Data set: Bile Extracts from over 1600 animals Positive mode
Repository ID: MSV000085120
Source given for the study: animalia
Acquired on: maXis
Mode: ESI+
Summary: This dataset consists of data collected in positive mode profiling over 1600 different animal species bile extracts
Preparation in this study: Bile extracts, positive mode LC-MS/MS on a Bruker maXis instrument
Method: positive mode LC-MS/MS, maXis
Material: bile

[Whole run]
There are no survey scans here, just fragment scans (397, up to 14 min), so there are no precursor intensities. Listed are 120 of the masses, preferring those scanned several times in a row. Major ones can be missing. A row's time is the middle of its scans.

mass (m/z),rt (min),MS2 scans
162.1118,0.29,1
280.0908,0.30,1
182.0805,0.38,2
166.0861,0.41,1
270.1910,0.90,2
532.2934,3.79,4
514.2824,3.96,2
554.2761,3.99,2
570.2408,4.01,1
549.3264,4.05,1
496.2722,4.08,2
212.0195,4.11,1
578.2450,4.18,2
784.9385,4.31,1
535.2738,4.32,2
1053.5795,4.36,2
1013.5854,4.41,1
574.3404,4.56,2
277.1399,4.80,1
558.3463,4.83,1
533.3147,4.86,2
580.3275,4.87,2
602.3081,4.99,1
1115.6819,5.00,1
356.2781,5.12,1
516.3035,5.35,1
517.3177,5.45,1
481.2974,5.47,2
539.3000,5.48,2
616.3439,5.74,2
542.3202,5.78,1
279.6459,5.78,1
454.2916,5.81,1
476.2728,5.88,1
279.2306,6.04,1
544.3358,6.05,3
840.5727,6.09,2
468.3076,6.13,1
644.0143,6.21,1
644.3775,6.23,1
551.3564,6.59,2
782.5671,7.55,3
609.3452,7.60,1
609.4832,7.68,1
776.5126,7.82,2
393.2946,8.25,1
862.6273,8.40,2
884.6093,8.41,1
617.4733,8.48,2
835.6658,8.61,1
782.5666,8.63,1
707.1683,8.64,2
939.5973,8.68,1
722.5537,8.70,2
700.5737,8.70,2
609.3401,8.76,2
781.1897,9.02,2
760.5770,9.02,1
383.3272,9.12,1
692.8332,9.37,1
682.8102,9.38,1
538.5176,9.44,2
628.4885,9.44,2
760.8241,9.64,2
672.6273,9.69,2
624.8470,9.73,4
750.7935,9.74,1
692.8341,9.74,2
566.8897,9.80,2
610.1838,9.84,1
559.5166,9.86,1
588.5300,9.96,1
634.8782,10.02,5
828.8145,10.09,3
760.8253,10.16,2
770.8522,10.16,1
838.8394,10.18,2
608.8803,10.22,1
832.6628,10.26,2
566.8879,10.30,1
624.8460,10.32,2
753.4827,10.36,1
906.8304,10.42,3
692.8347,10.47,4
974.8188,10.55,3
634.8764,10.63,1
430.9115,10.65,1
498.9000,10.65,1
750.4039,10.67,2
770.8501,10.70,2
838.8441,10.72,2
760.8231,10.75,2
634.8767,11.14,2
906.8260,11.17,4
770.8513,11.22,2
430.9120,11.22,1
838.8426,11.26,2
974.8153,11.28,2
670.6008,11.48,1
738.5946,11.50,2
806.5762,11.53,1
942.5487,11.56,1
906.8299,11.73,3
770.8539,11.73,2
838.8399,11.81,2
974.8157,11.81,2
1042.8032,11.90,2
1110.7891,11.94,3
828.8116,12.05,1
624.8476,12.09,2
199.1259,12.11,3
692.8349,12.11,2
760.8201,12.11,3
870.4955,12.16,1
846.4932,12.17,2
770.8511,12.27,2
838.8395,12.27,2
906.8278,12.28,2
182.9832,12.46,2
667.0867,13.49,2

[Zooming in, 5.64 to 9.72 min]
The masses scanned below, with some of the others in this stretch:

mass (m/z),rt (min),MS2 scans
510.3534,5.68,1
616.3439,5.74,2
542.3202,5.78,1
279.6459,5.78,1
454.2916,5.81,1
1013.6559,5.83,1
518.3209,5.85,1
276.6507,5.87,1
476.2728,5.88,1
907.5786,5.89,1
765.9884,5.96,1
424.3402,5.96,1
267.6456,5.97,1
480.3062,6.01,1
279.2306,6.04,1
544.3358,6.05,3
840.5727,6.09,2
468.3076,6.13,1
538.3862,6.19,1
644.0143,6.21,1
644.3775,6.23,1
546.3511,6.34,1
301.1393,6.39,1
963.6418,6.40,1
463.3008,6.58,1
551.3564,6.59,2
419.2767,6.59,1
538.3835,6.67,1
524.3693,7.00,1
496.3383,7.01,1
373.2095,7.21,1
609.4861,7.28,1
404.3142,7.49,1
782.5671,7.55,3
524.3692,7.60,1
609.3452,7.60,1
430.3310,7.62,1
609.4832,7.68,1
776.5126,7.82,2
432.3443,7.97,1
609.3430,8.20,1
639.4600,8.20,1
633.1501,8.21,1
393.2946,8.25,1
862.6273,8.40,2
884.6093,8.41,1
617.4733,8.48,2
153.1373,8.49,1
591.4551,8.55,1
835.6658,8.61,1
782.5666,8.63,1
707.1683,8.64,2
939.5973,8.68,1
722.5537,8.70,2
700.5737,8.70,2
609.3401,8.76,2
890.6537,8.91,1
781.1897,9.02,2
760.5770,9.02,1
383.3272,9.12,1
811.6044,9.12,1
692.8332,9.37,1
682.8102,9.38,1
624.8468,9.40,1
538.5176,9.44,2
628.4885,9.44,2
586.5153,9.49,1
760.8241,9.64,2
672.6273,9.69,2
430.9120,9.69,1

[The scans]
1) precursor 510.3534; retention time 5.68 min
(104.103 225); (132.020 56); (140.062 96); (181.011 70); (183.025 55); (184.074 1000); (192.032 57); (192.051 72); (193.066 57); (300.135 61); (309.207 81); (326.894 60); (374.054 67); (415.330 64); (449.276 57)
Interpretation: Ion C25H53NO7P+, likely [M+H]+ of C25H52NO7P; structure open. Confidence 0.80.
Fragment ions:
415.330 C24H48O3P+

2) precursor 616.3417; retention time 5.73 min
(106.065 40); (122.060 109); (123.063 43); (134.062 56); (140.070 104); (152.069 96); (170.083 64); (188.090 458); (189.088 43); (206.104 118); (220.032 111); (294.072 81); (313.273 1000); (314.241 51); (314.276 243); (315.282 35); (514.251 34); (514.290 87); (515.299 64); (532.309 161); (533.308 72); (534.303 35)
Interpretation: Ion C27H55NO12P+, likely [M+H]+ of C27H54NO12P; structure open. Confidence 0.89. Likely class: Glycerophospholipids.
Ranked candidates for C27H54NO12P [M+H]+:
CCCCCCCCCCCCCCCC(=O)OCC(O)COP(=O)(O)OCCNCC1(O)OCC(O)C(O)C1O 41%
CCCCCCCCCCCCCCCC(=O)OC(CO)COP(=O)(O)OCCNCC1(O)OCC(O)C(O)C1O 13%
not listed 46%
Fragment ions:
514.290 C26H45NO7P+
313.273 C19H37O3+
188.090 C8H14NO4+
152.069 C8H10NO2+
140.070 C7H10NO2+
122.060 C7H8NO+
106.065 C7H8N+

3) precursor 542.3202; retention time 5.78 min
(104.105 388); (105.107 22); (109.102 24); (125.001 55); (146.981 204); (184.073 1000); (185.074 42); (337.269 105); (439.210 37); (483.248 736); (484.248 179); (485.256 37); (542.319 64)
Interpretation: Ion formula C26H50NNaO7P+; adduct and structure open. Confidence 0.99.
Fragment ions:
542.319 C26H50NNaO7P+ precursor
483.248 C23H41NaO7P+
337.269 C19H38NaO3+
146.981 C2H5NaO4P+
104.105 C5H14NO+

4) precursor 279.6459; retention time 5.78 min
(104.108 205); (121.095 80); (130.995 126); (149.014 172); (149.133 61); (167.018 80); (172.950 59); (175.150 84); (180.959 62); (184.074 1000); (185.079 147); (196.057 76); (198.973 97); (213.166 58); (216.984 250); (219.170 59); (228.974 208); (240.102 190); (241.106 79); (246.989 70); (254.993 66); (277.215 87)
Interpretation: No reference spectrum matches. No confident formula.

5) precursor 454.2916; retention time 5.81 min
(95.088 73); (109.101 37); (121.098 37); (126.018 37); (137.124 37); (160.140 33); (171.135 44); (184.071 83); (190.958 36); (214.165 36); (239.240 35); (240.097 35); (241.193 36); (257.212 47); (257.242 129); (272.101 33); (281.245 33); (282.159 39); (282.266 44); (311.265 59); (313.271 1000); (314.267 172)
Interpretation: Ion formula C21H45NO7P+; adduct and structure open. Confidence 0.99.
Fragment ions:
314.267 C18H36NO3+
313.271 C19H37O3+
257.212 C15H29O3+

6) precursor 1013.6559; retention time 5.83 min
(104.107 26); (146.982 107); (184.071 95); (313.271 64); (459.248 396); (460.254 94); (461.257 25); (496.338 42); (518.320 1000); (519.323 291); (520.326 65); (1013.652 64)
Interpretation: Ion formula C48H100N2NaO14P2+; adduct and structure open. Confidence 0.99. Likely class: Glycerophospholipids.
Fragment ions:
1013.652 C48H100N2NaO14P2+ precursor
146.982 C2H5NaO4P+

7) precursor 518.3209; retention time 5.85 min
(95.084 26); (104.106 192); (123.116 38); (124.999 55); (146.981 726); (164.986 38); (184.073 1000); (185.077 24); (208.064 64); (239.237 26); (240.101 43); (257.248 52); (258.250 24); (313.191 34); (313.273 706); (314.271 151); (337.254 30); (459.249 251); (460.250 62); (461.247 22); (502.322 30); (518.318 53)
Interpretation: Ion formula C24H50NNaO7P+; adduct and structure open. Confidence 1.00. Likely class: Glycerophospholipids.
Fragment ions:
518.318 C24H50NNaO7P+ precursor
459.249 C21H41NaO7P+
313.273 C19H37O3+
257.248 C16H33O2+
146.981 C2H5NaO4P+
104.106 C5H14NO+

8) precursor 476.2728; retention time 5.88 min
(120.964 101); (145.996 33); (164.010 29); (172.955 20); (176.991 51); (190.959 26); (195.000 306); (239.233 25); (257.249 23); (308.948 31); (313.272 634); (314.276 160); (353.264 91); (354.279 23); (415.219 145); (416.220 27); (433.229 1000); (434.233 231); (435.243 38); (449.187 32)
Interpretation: Level 3: C21H44NO7P | [M+Na]+ | LPE 16:0 or isomer.
Fragment ions:
433.229 C19H39NaO7P+
415.219 C19H37NaO6P+
353.264 C19H38NaO4+
313.272 C19H37O3+
195.000 C3H9NaO6P+
176.991 C3H7NaO5P+
145.996 C2H6NNaO3P+

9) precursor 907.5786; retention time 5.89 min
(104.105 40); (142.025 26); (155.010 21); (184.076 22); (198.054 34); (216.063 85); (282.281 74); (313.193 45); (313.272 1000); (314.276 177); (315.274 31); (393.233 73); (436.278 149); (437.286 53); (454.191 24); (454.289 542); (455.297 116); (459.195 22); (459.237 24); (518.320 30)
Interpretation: Appears at about the same time as scan 8, and the two masses fit one molecule, C21H44NO7P, as [M+Na]+ there and [2M+H]+ here. That would make the ion C42H89N2O14P2+.
Fragment ions:
454.289 C21H45NO7P+
313.272 C19H37O3+
104.105 C5H14NO+

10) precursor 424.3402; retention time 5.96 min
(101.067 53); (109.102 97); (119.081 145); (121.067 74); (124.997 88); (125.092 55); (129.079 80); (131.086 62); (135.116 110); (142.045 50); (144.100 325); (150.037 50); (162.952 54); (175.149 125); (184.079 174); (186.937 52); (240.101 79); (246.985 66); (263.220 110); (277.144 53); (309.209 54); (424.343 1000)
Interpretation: Best ion formula, uncertain: C25H46NO4+.

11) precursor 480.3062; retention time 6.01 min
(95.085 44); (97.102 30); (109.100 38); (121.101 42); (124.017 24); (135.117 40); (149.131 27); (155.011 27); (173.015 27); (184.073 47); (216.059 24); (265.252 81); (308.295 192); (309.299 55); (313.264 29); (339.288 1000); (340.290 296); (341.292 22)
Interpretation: [M+H]+ of LPE 18:1, C23H46NO7P (rule-based lipid annotation).
Fragment ions:
339.288 C21H39O3+
308.295 C20H38NO+
265.252 C18H33O+
121.101 C9H13+
95.085 C7H11+

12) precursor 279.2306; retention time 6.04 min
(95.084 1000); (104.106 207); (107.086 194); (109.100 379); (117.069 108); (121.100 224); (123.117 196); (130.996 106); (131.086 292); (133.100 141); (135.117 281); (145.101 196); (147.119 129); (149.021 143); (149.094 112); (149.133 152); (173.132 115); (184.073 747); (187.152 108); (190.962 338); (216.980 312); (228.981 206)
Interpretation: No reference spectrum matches. No confident formula. Small ions: 149.133 C11H17+, 135.117 C10H15+, 123.117 C9H15+, 121.100 C9H13+, 107.086 C8H11+.

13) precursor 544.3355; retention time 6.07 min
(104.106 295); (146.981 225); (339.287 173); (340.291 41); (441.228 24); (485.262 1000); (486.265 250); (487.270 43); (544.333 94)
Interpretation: Ion C26H52NNaO7P+, likely [M+Na]+ of C26H52NO7P; structure open. Confidence 0.99. Likely class: Glycerophospholipids.
Fragment ions:
544.333 C26H52NNaO7P+ precursor
485.262 C23H43NaO7P+
146.981 C2H5NaO4P+
104.106 C5H14NO+

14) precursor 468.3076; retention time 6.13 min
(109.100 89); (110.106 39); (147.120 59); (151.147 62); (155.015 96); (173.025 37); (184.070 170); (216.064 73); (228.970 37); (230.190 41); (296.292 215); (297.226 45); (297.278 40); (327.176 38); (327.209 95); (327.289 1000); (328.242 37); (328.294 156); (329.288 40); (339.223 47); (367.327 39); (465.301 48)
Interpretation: Ion formula C22H47NO7P+; adduct and structure open. Confidence 0.97.
Fragment ions:
327.289 C20H39O3+
296.292 C19H38NO+
230.190 C16H24N+
151.147 C11H19+
109.100 C8H13+

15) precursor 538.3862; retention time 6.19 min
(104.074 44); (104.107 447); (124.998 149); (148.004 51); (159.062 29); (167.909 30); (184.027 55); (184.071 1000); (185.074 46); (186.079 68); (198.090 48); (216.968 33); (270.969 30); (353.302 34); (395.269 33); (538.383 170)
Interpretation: Fragments are those of a lysophosphatidylcholine. Mass fits LPC 19:0, C27H56NO7P, as [M+H]+.
Fragment ions:
538.383 C27H57NO7P+ precursor
198.090 C13H12NO+
184.071 C5H15NO4P+
124.998 C2H6O4P+
104.107 C5H14NO+

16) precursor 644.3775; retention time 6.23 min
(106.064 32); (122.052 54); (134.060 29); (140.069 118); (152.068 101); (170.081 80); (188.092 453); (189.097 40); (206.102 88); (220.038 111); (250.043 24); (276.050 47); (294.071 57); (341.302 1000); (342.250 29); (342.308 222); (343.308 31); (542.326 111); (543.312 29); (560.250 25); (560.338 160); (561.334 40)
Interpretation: Ion C29H59NO12P+, likely [M+H]+ of C29H58NO12P; structure open. Confidence 0.92.
Ranked candidates for C29H58NO12P [M+H]+:
CCCCCCCCCCCCCCCCCC(=O)OCC(O)COP(=O)(O)OCCNCC1(O)OCC(O)C(O)C1O 32%
CCCCCCCCCCCCCCCCCC(=O)OC(CO)COP(=O)(O)OCCNCC1(O)OCC(O)C(O)C1O 17%
not listed 51%
Fragment ions:
561.334 C25H54O11P+
341.302 C21H41O3+
294.071 C10H17NO7P+
276.050 C13H10NO6+
206.102 C8H16NO5+
188.092 C8H14NO4+
170.081 C8H12NO3+
140.069 C7H10NO2+

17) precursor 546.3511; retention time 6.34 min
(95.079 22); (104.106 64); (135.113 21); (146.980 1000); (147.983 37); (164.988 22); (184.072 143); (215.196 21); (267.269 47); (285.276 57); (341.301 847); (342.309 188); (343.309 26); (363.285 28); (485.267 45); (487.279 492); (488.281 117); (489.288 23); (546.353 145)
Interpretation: Likely the lipid LPC 18:0 (C26H54NO7P, [M+Na]+). Confidence 0.75.
Fragment ions:
487.279 C23H45NaO7P+
341.301 C21H41O3+
285.276 C18H37O2+
267.269 C18H35O+
146.980 C2H5NaO4P+
104.106 C5H14NO+

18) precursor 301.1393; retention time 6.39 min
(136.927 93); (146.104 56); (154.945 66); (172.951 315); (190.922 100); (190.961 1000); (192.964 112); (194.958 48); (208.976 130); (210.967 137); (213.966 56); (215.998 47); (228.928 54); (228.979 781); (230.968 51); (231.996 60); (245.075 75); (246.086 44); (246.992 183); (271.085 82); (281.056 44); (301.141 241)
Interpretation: Best ion formula, uncertain: C16H22NaO4+. This ion alone may not settle the call. Some main peaks are unassigned, so the spectrum may be mixed.

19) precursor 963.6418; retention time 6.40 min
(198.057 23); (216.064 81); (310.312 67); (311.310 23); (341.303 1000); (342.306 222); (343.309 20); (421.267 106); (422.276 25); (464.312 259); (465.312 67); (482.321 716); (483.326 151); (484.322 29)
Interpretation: Ion formula C46H97N2O14P2+; adduct and structure open. Confidence 0.95.
Fragment ions:
341.303 C21H41O3+
216.064 C12H10NO3+

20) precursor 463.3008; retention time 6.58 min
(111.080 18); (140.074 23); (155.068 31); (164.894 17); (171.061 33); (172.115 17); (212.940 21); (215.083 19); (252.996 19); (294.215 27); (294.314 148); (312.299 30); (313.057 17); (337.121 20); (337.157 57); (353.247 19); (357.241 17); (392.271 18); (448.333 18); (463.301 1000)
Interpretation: Ion formula C25H44NaO6+; adduct and structure open. This ion alone may not settle the call.

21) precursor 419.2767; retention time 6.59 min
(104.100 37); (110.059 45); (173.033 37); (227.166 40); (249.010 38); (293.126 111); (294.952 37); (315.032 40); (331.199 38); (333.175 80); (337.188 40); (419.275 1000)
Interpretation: Best ion formula, uncertain: C25H39O5+. This scan alone may not settle the call.

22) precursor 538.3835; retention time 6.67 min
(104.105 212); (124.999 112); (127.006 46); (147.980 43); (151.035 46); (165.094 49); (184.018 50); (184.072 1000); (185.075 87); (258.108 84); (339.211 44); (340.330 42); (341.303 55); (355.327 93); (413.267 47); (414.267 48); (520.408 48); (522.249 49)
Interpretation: Level 3: LPC 19:0 | C27H56NO7P | [M+H]+.
Fragment ions:
413.267 C19H42O7P+
341.303 C21H41O3+
258.108 C8H21NO6P+
184.072 C5H15NO4P+
147.980 C3H3NO4P+
124.999 C2H6O4P+
104.105 C5H14NO+

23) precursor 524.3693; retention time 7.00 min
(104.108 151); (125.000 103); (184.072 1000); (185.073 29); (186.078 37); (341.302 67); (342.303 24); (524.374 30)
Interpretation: Lipid: LPC 18:0 (C26H54NO7P, [M+H]+).
Fragment ions:
524.374 C26H55NO7P+ precursor
341.302 C21H41O3+
184.072 C5H15NO4P+
125.000 C2H6O4P+
104.108 C5H14NO+

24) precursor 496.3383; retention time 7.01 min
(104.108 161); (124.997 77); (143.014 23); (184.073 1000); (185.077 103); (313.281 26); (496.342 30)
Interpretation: Ion formula C24H51NO7P+; adduct and structure open. This ion alone may not settle the call. Confidence 0.96.

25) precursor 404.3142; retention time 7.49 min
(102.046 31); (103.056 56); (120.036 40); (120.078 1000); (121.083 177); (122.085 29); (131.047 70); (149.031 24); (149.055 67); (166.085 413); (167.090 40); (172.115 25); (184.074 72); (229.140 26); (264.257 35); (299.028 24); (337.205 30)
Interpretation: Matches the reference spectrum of Phe-C16:0. Formula C25H41NO3, ion [M+H]+, structure CCCCCCCCCCCCCCCC(=O)NC(Cc1ccccc1)C(=O)O. The isomer FA 16:0 amide of phenylalanine fits about as well.
Fragment ions:
166.085 C9H12NO2+

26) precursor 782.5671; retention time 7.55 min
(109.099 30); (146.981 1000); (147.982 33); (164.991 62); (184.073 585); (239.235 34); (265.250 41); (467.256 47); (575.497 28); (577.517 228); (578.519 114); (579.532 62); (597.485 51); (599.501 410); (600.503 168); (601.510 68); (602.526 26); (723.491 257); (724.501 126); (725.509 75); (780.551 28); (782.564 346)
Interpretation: Ion C42H82NNaO8P+, likely [M+Na]+ of C42H82NO8P; structure open. Confidence 0.95.
Fragment ions:
782.564 C42H82NNaO8P+ precursor
725.509 C39H75NaO8P+
723.491 C39H73NaO8P+
164.991 C2H7NaO5P+
146.981 C2H5NaO4P+

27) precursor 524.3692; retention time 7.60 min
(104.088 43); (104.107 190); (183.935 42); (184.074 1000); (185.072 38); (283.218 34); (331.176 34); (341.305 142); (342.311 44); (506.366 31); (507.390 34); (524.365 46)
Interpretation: Lipid: LPC 18:0 (C26H54NO7P, [M+H]+).
Fragment ions:
524.365 C26H55NO7P+ precursor
341.305 C21H41O3+
104.107 C5H14NO+

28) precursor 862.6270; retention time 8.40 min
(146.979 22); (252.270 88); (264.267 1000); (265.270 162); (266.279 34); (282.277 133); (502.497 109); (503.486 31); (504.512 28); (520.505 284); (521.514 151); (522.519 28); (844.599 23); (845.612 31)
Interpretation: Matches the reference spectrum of Hex2Cer 18:1;O2/16:0: C46H87NO13, ion [M+H]+.
Fragment ions:
504.512 C34H66NO+
502.497 C34H64NO+
282.277 C18H36NO+
264.267 C18H34N+

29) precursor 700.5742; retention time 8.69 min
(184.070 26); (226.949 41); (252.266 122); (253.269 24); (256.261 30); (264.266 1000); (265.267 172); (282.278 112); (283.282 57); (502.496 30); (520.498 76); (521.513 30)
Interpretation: C40H77NO8, [M+H]+: HexCer 18:1;O2/16:0 or an isomer (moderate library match). Double-bond positions are not determined.
Fragment ions:
502.496 C34H64NO+
282.278 C18H36NO+
264.266 C18H34N+
256.261 C16H34NO+
252.266 C17H34N+

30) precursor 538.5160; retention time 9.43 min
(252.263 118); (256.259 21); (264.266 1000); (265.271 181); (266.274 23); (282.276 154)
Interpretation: [M+H]+ of Cer 18:1;O2/16:0, C34H67NO3 (rule-based lipid annotation).
Fragment ions:
282.276 C18H36NO+
264.266 C18H34N+

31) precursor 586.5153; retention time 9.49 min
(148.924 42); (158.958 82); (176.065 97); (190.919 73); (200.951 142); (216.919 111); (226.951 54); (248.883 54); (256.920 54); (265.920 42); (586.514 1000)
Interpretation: Likely inorganic or metal-containing ion. Confidence 0.80.

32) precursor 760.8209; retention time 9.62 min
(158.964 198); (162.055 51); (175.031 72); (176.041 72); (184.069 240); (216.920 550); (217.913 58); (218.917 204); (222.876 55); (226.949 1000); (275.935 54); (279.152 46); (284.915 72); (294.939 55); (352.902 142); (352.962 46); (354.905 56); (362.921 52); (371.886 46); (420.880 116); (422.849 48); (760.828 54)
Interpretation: Reads as salt cluster ion (C10H10O20ClNa12+). Confidence 0.53.

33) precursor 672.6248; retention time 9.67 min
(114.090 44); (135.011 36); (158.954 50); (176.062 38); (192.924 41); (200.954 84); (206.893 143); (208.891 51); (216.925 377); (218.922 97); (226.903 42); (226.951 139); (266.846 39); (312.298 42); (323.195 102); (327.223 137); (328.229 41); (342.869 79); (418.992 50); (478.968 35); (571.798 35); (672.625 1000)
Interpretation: Likely inorganic or metal-containing ion. This scan alone may not settle the call. Confidence 0.78.

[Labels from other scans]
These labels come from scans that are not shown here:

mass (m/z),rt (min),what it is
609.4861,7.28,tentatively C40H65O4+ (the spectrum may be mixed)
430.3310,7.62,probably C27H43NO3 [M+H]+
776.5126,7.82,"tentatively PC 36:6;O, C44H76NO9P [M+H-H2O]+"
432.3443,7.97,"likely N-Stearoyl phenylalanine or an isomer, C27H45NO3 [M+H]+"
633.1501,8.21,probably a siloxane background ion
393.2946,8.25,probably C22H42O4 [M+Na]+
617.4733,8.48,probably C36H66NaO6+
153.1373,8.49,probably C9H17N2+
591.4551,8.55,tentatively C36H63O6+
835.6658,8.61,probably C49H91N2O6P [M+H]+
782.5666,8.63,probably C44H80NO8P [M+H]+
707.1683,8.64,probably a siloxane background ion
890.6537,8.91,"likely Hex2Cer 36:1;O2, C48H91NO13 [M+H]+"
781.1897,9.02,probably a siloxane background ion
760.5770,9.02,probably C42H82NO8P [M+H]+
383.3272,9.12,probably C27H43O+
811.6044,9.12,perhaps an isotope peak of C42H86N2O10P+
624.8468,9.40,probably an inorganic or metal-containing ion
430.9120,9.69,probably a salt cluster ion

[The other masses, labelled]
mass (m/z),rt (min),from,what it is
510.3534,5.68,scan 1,probably C25H52NO7P [M+H]+
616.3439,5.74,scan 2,probably C27H54NO12P [M+H]+
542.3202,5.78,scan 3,C26H50NNaO7P+
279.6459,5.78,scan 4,no label
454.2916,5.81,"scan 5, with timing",probably [M+H]+ of the molecule that gives 476.2728 (tentatively LPE 16:0 or an isomer)
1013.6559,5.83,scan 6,C48H100N2NaO14P2+
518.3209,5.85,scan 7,C24H50NNaO7P+
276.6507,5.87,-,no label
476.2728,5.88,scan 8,"tentatively LPE 16:0 or an isomer, C21H44NO7P [M+Na]+"
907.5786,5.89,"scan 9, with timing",probably [2M+H]+ of the molecule that gives 476.2728 (tentatively LPE 16:0 or an isomer)
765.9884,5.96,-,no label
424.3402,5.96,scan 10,tentatively C25H46NO4+
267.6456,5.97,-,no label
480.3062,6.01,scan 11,"LPE 18:1, C23H46NO7P [M+H]+"
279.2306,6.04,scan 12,no label
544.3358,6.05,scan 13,probably C26H52NO7P [M+Na]+
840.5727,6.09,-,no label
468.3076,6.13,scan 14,C22H47NO7P+
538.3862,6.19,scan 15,"LPC 19:0, C27H56NO7P [M+H]+"
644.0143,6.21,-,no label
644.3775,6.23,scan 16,probably C29H58NO12P [M+H]+
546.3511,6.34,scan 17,"likely LPC 18:0, C26H54NO7P [M+Na]+"
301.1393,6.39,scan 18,tentatively C16H22NaO4+ (the spectrum may be mixed)
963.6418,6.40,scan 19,C46H97N2O14P2+
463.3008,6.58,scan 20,probably C25H44NaO6+
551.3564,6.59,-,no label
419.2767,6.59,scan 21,tentatively C25H39O5+
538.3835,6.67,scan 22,"LPC 19:0, C27H56NO7P [M+H]+"
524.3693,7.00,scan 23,"LPC 18:0, C26H54NO7P [M+H]+"
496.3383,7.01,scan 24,probably C24H51NO7P+
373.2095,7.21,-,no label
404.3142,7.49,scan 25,"putatively Phe-C16:0 or an isomer, C25H41NO3 [M+H]+"
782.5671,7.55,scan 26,probably C42H82NO8P [M+Na]+
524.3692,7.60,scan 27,"LPC 18:0, C26H54NO7P [M+H]+"
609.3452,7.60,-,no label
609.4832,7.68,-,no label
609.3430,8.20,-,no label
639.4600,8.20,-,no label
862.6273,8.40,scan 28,"putatively Hex2Cer 18:1;O2/16:0, C46H87NO13 [M+H]+"
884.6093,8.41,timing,probably [M+Na]+ of the molecule that gives 862.6273 (putatively Hex2Cer 18:1;O2/16:0)
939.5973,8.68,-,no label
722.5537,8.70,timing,probably [M+Na]+ of the molecule that gives 700.5737 (tentatively HexCer 18:1;O2/16:0 or an isomer)
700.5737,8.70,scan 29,"tentatively HexCer 18:1;O2/16:0 or an isomer, C40H77NO8 [M+H]+"
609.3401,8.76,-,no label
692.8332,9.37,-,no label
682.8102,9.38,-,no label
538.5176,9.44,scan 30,"Cer 18:1;O2/16:0, C34H67NO3 [M+H]+"
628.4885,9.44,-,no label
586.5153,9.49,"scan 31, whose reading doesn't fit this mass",no label
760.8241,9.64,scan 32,probably a salt cluster ion
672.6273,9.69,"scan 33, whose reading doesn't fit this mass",no label

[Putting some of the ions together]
- At 5.88 min, 3 masses probably come from one molecule, tentatively LPE 16:0 or an isomer (C21H44NO7P): 476.2728 [M+Na]+, 454.2916 [M+H]+ and 907.5786 [2M+H]+.
- At 8.40 min, 2 masses probably come from one molecule, putatively Hex2Cer 18:1;O2/16:0 (C46H87NO13): 862.6273 [M+H]+ and 884.6093 [M+Na]+.
- At 8.70 min, 2 masses probably come from one molecule, tentatively HexCer 18:1;O2/16:0 or an isomer (C40H77NO8): 700.5737 [M+H]+ and 722.5537 [M+Na]+.